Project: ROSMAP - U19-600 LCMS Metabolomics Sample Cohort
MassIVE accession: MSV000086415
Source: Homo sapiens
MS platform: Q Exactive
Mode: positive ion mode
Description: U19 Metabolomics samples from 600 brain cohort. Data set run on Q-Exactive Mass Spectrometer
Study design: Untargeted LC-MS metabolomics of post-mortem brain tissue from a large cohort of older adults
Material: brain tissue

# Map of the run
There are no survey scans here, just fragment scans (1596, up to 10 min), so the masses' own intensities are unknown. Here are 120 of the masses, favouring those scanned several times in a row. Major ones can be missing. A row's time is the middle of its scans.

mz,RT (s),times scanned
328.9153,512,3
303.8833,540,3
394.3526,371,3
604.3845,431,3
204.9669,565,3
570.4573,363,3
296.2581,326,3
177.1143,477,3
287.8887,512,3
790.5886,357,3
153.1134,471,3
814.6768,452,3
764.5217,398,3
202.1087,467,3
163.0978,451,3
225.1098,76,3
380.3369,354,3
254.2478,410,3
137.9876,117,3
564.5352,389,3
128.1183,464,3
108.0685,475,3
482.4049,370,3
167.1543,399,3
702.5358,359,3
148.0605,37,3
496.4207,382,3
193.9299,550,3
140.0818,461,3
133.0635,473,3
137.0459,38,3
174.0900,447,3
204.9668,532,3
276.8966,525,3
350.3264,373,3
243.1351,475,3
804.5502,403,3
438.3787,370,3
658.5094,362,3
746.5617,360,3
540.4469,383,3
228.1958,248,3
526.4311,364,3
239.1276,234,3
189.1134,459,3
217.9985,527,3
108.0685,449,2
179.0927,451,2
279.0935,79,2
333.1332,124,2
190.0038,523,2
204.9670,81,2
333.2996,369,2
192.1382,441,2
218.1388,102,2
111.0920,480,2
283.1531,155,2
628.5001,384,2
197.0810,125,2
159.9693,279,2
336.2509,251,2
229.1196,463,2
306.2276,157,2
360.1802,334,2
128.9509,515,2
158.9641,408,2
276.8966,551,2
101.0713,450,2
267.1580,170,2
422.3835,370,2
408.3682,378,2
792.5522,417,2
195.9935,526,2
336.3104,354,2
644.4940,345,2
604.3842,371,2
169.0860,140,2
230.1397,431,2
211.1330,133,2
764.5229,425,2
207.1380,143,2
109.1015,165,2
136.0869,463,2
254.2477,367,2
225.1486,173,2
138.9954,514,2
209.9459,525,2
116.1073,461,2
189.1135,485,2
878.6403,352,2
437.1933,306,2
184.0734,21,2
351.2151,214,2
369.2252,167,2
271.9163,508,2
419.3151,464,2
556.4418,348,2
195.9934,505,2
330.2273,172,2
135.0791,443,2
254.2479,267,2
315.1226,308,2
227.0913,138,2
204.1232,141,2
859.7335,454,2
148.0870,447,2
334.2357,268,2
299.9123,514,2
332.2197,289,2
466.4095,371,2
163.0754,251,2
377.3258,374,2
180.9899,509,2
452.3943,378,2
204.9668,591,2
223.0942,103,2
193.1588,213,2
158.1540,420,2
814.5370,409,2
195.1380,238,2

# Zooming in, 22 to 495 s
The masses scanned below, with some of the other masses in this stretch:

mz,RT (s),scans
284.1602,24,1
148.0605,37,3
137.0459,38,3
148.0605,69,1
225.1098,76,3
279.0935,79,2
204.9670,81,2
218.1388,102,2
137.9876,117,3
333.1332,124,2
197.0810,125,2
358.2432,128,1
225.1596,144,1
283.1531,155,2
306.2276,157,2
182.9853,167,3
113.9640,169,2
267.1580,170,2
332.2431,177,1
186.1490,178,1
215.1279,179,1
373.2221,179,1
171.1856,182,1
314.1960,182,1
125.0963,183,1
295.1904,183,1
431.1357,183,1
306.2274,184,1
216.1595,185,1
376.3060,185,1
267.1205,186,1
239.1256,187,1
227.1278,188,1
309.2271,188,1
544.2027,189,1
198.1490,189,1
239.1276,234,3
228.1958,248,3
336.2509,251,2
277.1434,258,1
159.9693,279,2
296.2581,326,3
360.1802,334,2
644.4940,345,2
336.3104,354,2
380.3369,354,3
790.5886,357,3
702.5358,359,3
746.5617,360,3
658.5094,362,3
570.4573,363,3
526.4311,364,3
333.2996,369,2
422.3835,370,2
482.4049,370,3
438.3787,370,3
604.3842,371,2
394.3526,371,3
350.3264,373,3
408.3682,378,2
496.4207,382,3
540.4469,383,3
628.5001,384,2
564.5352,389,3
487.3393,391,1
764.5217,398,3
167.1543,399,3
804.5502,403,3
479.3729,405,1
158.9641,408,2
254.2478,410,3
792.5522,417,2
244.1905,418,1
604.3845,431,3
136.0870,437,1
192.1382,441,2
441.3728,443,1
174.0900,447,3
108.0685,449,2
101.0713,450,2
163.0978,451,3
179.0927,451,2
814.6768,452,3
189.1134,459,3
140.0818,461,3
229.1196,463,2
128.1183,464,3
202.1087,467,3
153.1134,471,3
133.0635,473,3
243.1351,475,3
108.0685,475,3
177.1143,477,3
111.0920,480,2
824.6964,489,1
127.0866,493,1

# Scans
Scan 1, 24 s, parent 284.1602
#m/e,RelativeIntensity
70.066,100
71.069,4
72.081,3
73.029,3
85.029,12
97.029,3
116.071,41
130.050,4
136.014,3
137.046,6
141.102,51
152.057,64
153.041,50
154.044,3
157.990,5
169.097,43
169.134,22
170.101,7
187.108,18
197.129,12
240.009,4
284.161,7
C13H22N3O4+; most likely C13H21N3O4 as [M+H]+. No structure assigned.
Possible structures for C13H21N3O4 [M+H]+ (probability):
0.15 Pro-Ala-Pro, CC(NC(=O)C1CCCN1)C(=O)N1CCCC1C(=O)O
0.09 Ala-Pro-Pro, CC(N)C(=O)N1CCCC1C(=O)N1CCCC1C(=O)O
0.76 not listed

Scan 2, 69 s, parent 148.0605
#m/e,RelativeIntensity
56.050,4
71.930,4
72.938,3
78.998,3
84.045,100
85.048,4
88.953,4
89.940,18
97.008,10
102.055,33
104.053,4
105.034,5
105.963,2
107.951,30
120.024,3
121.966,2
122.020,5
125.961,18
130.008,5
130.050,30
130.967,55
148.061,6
Composition C5H10NO4+; not identified further. May be an in-source fragment.

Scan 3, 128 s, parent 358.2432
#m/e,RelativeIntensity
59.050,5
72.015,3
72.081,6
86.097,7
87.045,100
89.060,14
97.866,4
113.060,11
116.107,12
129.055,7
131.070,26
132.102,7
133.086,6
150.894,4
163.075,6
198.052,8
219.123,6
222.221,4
By mass alone: 131.070 C6H11O3+, 116.107 C6H14NO+, 113.060 C6H9O2+, 89.060 C4H9O2+, 87.045 C4H7O2+. Formula: undetermined. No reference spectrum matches.

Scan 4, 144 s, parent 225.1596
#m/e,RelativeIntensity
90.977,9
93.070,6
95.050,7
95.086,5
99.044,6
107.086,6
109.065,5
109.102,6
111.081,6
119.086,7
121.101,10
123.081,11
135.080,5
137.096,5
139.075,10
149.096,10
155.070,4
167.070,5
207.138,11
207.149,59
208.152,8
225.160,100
C12H21N2O2+; most likely C12H20N2O2 as [M+H]+. No structure assigned.

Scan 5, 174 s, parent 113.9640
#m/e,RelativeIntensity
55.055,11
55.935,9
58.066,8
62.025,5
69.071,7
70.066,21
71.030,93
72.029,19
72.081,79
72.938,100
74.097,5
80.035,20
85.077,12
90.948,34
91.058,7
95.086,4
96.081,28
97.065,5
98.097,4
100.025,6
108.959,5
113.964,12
Likely iron adduct ion: FeC2H4NO+. This scan alone may not settle the call.

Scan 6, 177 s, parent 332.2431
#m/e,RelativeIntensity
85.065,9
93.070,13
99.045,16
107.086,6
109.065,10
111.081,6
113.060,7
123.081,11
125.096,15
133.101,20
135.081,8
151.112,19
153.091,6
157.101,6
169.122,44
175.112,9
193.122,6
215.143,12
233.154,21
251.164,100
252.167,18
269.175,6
C17H34NO5+; most likely C17H30O5 as [M+NH4]+. No structure assigned.

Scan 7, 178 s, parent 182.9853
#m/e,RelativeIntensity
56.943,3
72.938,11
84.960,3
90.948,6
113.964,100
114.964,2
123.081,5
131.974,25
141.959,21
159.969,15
Reads as inorganic or metal-containing ion.

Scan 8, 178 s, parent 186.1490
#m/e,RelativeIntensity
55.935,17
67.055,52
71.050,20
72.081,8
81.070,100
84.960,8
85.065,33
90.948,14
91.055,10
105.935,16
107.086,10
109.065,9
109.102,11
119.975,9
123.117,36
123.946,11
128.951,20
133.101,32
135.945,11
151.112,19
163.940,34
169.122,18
Precursor loses NH3 to 169.122, H2O + NH3 to 151.112. Assigned ions: 133.101 C10H13+, 123.117 C9H15+, 85.065 C5H9O+, 81.070 C6H9+, 71.050 C4H7O+, 67.055 C5H7+. C10H20NO2+; most likely C10H16O2 as [M+NH4]+. No structure assigned.

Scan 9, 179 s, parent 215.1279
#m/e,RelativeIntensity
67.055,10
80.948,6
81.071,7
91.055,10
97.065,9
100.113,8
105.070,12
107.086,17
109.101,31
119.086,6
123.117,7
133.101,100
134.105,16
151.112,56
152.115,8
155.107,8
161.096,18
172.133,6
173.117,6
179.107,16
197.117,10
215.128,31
Precursor loses H2O to 197.117, 2 H2O to 179.107, 3 H2O to 161.096, CH2O2 + H2O to 151.112. Tentatively the lipid FA 11:2;O2 (C11H18O4, [M+H]+).

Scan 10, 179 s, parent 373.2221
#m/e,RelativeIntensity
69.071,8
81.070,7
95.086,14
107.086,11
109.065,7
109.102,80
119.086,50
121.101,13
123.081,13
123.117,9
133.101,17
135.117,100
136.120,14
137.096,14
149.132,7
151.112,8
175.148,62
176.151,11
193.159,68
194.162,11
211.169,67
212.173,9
Precursor loses C6H10O5 to 211.169, C6H12O6 to 193.159. C19H33O7+; most likely C19H32O7 as [M+H]+. No structure assigned.
Possible structures for C19H32O7 [M+H]+ (probability):
0.12 CC1=CC(=O)CC(C)(C)C1CCC(C)OC1OC(CO)C(O)C(O)C1O
0.88 not listed

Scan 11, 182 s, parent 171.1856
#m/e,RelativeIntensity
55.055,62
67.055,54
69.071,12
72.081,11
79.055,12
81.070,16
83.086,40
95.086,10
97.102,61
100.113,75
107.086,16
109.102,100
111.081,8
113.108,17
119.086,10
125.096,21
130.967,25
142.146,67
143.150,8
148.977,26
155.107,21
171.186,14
C10H23N2+; most likely C10H22N2 as [M+H]+. No structure assigned.

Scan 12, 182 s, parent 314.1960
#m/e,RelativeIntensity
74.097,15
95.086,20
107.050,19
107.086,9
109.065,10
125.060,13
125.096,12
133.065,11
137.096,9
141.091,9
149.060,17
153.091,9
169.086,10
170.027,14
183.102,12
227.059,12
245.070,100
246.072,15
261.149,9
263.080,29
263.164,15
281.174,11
Ion formula probably C16H28NO5+. This scan alone may not settle the call. Much of the strong signal is not assigned to this ion.

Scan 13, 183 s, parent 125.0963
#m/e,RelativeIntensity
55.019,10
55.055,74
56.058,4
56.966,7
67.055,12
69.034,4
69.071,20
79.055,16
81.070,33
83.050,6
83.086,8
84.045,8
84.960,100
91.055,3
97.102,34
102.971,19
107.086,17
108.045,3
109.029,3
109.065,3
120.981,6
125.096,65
Precursor loses H2O to 107.086, CO to 97.102, C2H6O to 79.055. Assigned ions: 97.102 C7H13+, 81.070 C6H9+, 55.055 C4H7+. C8H13O+; most likely C8H12O as [M+H]+. No structure assigned.

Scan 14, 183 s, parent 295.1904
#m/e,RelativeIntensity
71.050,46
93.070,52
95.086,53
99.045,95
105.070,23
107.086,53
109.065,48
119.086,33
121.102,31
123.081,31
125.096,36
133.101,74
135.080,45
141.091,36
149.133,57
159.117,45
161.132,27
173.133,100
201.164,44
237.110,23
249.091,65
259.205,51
Precursor loses C6H10O4 to 149.133. Fragment formulas: 173.133 C13H17+, 149.133 C11H17+, 133.101 C10H13+, 99.045 C5H7O2+. C17H27O4+; most likely C17H26O4 as [M+H]+. No structure assigned.

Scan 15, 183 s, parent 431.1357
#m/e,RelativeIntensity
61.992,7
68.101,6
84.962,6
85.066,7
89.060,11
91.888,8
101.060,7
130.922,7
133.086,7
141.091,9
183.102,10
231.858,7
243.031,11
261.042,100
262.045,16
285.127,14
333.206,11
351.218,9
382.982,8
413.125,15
Precursor loses H2O to 413.125. By mass alone: 141.091 C8H13O2+, 133.086 C6H13O3+, 89.060 C4H9O2+. Candidate ion formulas, none certain: C23H19N4O5+, score 0.11. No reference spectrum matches.

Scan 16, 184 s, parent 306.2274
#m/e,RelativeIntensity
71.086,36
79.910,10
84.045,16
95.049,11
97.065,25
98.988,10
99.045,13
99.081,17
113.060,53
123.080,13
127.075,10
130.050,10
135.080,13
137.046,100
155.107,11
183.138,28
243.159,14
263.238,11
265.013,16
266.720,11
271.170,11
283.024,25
Ion formula probably C15H32NO5+. This scan alone may not settle the call.

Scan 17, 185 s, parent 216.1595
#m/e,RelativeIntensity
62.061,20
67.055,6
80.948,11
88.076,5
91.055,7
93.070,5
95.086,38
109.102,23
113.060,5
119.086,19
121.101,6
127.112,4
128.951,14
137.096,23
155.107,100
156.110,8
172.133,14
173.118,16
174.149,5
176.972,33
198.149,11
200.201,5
Precursor loses H2O to 198.149. Ion formula probably C11H22NO3+.

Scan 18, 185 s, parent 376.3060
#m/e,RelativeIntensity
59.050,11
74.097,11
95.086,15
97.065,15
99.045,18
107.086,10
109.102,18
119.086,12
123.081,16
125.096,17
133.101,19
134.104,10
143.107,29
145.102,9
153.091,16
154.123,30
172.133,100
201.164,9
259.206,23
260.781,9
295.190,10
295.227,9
Assigned ions: 259.206 C18H27O+, 172.133 C9H18NO2+, 154.123 C9H16NO+, 143.107 C8H15O2+. Ion formula probably C20H42NO5+.
Possible structures for C20H38O5 [M+NH4]+ (probability):
0.15 13,14-dihydro Prostaglandin F1-alpha, CCCCCC(O)CCC1C(O)CC(O)C1CCCCCCC(=O)O
0.85 not listed

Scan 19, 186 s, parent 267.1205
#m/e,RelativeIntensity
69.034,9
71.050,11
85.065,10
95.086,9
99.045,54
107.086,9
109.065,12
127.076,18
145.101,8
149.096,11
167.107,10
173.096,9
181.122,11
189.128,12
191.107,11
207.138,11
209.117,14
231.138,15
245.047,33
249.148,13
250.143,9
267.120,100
Assigned ions: 209.117 C12H17O3+, 127.076 C7H11O2+, 109.065 C7H9O+, 99.045 C5H7O2+. Ion formula probably C12H20NaO5+.

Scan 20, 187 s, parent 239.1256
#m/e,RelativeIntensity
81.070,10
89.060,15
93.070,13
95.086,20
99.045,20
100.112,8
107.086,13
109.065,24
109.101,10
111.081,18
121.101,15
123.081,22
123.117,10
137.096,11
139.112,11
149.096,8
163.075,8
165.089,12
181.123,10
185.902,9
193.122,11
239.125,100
Ion formula probably C11H20NaO4+. This spectrum alone may not be enough to confirm it.

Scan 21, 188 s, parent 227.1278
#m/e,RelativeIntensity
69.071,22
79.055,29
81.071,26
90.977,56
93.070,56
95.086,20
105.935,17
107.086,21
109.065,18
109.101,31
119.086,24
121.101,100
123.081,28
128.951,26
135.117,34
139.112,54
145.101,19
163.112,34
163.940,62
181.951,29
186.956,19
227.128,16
Precursor loses CH2O2 + H2O to 163.112, C5H8O4 to 95.086, C6H10O4 to 81.071. C12H19O4+; most likely C12H18O4 as [M+H]+. No structure assigned.

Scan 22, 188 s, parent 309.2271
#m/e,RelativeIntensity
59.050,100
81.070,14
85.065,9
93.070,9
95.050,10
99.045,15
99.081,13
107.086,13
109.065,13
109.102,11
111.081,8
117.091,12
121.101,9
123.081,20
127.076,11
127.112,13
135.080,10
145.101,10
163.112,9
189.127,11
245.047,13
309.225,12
Fragments: 123.081 C8H11O+, 59.050 C3H7O+. Ion formula probably C15H33O6+.
Possible structures for C15H32O6 [M+H]+ (probability):
0.20 PPG (5), CC(O)COC(C)COC(C)COC(C)COC(C)CO
0.07 CC(O)COC(C)COCC(C)OCC(C)OCC(C)O
0.04 2-[2-(2-hydroxypropoxy)propoxy]-7-methyloctane-1,5,7-triol, CC(O)COC(C)COC(CO)CCC(O)CC(C)(C)O
0.69 not listed

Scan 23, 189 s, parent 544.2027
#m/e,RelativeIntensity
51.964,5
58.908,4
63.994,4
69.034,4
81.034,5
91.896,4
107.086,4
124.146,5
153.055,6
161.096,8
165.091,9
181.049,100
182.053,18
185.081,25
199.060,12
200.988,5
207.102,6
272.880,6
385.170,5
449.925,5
Fragments: 199.060 C9H11O5+, 185.081 C9H13O4+, 181.049 C9H9O4+, 165.091 C10H13O2+. [M+NH4]+ of C24H30O13; a weak lead is COc1cc(C(=O)OCC2OC(Oc3cc(OC)c(OC)c(OC)c3)C(O)C(O)C2O)cc(OC)c1O or something close to it. Likely class: Tannins.
Possible structures for C24H30O13 [M+NH4]+ (probability):
0.38 COc1cc(C(=O)OCC2OC(Oc3cc(OC)c(OC)c(OC)c3)C(O)C(O)C2O)cc(OC)c1O
0.62 not listed

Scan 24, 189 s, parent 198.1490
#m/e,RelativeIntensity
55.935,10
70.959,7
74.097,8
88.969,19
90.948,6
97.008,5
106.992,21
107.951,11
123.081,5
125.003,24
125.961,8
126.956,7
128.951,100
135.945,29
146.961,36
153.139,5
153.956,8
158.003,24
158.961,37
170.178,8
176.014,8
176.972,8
Ion formula probably C11H20NO2+. This scan alone may not settle the call. Much of the strong signal is not assigned to this ion.

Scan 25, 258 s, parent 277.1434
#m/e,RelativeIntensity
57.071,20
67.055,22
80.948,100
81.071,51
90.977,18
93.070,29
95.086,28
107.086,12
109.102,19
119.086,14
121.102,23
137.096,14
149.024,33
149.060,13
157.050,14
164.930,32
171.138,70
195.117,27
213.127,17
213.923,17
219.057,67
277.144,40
Precursor loses CH2O2 + H2O to 213.127. C16H21O4+; most likely C16H20O4 as [M+H]+. No structure assigned. This scan alone may not settle the call.

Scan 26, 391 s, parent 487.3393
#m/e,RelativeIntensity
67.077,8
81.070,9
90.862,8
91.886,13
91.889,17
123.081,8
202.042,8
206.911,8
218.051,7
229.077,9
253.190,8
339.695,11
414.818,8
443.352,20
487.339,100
Composition C25H52KO6+; not identified further. This ion alone may not settle the call.

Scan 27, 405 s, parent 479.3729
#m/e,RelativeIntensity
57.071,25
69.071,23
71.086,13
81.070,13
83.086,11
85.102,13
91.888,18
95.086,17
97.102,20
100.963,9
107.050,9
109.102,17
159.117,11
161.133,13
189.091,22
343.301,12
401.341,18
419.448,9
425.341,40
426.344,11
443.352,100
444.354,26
Peaks explained: 443.352 C29H47O3+, 425.341 C29H45O2+, 189.091 C12H13O2+, 97.102 C7H13+, 69.071 C5H9+, 57.071 C4H9+. C29H51O5+; most likely C29H50O5 as [M+H]+. No structure assigned.

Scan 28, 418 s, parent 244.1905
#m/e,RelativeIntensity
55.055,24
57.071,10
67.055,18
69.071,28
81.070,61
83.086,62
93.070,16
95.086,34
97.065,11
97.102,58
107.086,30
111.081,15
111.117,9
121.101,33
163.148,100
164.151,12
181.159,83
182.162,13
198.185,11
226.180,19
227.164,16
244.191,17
Assigned ions: 181.159 C12H21O+, 163.148 C12H19+, 97.102 C7H13+, 95.086 C7H11+, 83.086 C6H11+, 81.070 C6H9+. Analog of Brassylic acid (O=C(O)CCCCCCCCCCCC(=O)O); mass difference -0.9840, +HN -O. That gives C13H25NO3 ([M+H]+). Suggests O replaced by NH (such as acid to amide). Treat the relationship as a lead only.

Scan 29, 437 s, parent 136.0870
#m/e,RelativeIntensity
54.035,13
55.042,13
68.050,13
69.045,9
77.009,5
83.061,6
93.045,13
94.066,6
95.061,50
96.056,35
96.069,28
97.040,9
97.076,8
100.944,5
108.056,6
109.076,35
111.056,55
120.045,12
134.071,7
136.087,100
Precursor loses HCN to 109.076, C2H4 to 108.056. Composition C7H10N3+; not identified further.

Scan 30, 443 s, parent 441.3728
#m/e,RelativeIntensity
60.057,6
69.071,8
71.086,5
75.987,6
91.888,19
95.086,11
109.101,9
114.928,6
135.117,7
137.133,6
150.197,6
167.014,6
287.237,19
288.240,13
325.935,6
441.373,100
Assigned product ions: 287.237 C20H31O+, 137.133 C10H17+, 135.117 C10H15+, 109.101 C8H13+, 95.086 C7H11+, 69.071 C5H9+. Composition C30H49O2+; not identified further.
Possible structures for C30H48O2 [M+H]+ (probability):
0.16 CC(C)CCCC(C)C1CCC2(C)C3=C(C(=O)CC12C)C1(C)CCC(=O)C(C)(C)C1CC3
0.10 C=C(C)C(C)c1ccc(OC(CC(C(C)C)C(C)C)OCCC=CC2CCCCC2)cc1
0.08 CC(=O)OC1=C(C)C2=CCC3C(CCC4(C)C(C(C)CCCC(C)C)CCC34)C2(C)CC1
0.66 not listed

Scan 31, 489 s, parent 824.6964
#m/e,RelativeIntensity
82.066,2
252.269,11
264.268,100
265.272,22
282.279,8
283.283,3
[M+H]+ of HexCer 18:1;O2/25:1, C49H93NO8 (rule-based lipid annotation).

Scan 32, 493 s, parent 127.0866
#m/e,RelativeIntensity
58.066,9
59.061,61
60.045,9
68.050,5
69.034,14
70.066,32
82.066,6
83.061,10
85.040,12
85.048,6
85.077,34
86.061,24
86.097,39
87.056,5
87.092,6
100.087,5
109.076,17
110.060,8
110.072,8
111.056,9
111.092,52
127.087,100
Fragment formulas: 85.077 C4H9N2+, 70.066 C4H8N+, 59.061 C2H7N2+. Composition C6H11N2O+; not identified further.

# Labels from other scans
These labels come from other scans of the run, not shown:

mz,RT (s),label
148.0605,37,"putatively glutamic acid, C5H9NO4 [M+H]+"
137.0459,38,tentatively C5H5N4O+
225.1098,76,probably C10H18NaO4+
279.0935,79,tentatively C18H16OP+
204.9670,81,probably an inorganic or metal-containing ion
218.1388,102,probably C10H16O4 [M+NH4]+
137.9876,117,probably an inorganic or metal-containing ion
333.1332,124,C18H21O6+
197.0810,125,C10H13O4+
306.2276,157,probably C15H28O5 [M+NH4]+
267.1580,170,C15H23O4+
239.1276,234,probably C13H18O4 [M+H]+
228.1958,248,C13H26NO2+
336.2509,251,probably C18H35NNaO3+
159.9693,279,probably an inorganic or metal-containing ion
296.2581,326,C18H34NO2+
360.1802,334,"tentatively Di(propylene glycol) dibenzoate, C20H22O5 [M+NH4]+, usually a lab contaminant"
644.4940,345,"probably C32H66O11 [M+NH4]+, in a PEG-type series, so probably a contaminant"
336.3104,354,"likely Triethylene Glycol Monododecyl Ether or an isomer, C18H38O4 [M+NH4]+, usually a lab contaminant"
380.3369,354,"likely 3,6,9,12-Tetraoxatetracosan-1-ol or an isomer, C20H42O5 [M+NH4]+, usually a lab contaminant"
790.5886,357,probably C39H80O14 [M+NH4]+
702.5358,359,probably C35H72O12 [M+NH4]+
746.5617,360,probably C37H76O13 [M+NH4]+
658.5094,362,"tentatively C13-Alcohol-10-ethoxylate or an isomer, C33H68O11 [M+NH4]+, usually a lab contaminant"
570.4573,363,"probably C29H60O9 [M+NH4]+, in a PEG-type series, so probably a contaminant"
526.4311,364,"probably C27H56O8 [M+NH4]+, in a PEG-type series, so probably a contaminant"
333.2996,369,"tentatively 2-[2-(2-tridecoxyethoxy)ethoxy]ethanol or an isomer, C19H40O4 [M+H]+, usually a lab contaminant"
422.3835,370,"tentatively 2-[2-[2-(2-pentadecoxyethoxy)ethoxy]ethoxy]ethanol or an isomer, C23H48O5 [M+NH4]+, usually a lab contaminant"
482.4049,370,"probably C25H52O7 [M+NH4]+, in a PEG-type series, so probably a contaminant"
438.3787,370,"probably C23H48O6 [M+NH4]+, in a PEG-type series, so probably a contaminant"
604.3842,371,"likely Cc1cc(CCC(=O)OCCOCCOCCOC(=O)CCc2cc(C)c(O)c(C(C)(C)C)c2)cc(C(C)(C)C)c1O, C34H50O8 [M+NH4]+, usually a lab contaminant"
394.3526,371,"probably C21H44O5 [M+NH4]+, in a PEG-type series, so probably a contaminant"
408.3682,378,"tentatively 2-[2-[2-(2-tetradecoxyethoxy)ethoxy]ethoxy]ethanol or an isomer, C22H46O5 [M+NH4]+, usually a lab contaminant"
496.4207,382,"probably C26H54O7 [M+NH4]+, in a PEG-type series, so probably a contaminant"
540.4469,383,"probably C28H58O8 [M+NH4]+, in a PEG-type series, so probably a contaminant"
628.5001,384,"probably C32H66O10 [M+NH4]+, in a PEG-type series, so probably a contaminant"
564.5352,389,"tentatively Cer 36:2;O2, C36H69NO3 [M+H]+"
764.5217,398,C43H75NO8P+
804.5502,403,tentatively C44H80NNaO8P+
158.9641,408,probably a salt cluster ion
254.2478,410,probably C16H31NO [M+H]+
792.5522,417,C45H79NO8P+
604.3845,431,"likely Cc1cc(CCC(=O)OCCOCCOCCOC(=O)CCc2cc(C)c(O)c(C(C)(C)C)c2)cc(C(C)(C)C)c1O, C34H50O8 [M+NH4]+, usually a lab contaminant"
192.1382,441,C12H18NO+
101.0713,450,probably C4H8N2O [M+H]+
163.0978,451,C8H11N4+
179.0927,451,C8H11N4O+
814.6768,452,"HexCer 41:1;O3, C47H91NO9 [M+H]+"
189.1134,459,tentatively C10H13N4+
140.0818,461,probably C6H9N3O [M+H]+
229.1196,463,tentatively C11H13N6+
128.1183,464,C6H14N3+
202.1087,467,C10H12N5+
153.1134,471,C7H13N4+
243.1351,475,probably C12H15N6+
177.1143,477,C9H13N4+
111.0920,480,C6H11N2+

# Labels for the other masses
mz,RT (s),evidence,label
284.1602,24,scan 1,probably C13H21N3O4 [M+H]+
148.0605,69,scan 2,C5H10NO4+
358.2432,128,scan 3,unlabelled
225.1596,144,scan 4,probably C12H20N2O2 [M+H]+
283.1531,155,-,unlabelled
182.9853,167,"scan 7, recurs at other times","probably an inorganic or metal-containing ion (perhaps background, or a peak's tail)"
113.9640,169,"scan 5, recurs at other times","probably an iron adduct ion (perhaps background, or a peak's tail)"
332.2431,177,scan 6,probably C17H30O5 [M+NH4]+
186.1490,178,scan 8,probably C10H16O2 [M+NH4]+
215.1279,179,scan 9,"tentatively FA 11:2;O2, C11H18O4 [M+H]+"
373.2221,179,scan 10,probably C19H32O7 [M+H]+
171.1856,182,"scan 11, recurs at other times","probably C10H22N2 [M+H]+ (perhaps background, or a peak's tail)"
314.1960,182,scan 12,tentatively C16H28NO5+ (the spectrum may be mixed)
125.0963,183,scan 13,probably C8H12O [M+H]+
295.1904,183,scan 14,probably C17H26O4 [M+H]+
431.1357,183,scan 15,unlabelled
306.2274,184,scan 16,tentatively C15H32NO5+
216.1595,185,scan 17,tentatively C11H22NO3+
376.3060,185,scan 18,tentatively C20H42NO5+
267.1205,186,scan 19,tentatively C12H20NaO5+
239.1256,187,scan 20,tentatively C11H20NaO4+
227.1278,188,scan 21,probably C12H18O4 [M+H]+
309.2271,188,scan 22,tentatively C15H33O6+
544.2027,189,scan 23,"tentatively COc1cc(C(=O)OCC2OC(Oc3cc(OC)c(OC)c(OC)c3)C(O)C(O)C2O)cc(OC)c1O or an isomer, C24H30O13 [M+NH4]+"
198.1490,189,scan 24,tentatively C11H20NO2+ (the spectrum may be mixed)
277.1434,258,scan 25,probably C16H20O4 [M+H]+
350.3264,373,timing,"probably [M+NH4]+ of the molecule that gives 333.2996 (tentatively 2-[2-(2-tridecoxyethoxy)ethoxy]ethanol or an isomer), usually a lab contaminant"
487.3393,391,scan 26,probably C25H52KO6+
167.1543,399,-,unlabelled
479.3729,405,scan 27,probably C29H50O5 [M+H]+
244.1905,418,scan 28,probably C13H25NO3 [M+H]+
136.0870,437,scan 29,C7H10N3+
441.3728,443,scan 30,C30H49O2+
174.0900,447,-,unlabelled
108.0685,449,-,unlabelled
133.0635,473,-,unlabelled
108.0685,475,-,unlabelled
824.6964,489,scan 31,"HexCer 18:1;O2/25:1, C49H93NO8 [M+H]+"
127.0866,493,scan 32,C6H11N2O+

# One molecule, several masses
- At 369 s, 2 masses probably come from one molecule, tentatively 2-[2-(2-tridecoxyethoxy)ethoxy]ethanol or an isomer (C19H40O4), usually a lab contaminant: 333.2996 [M+H]+ and 350.3264 [M+NH4]+.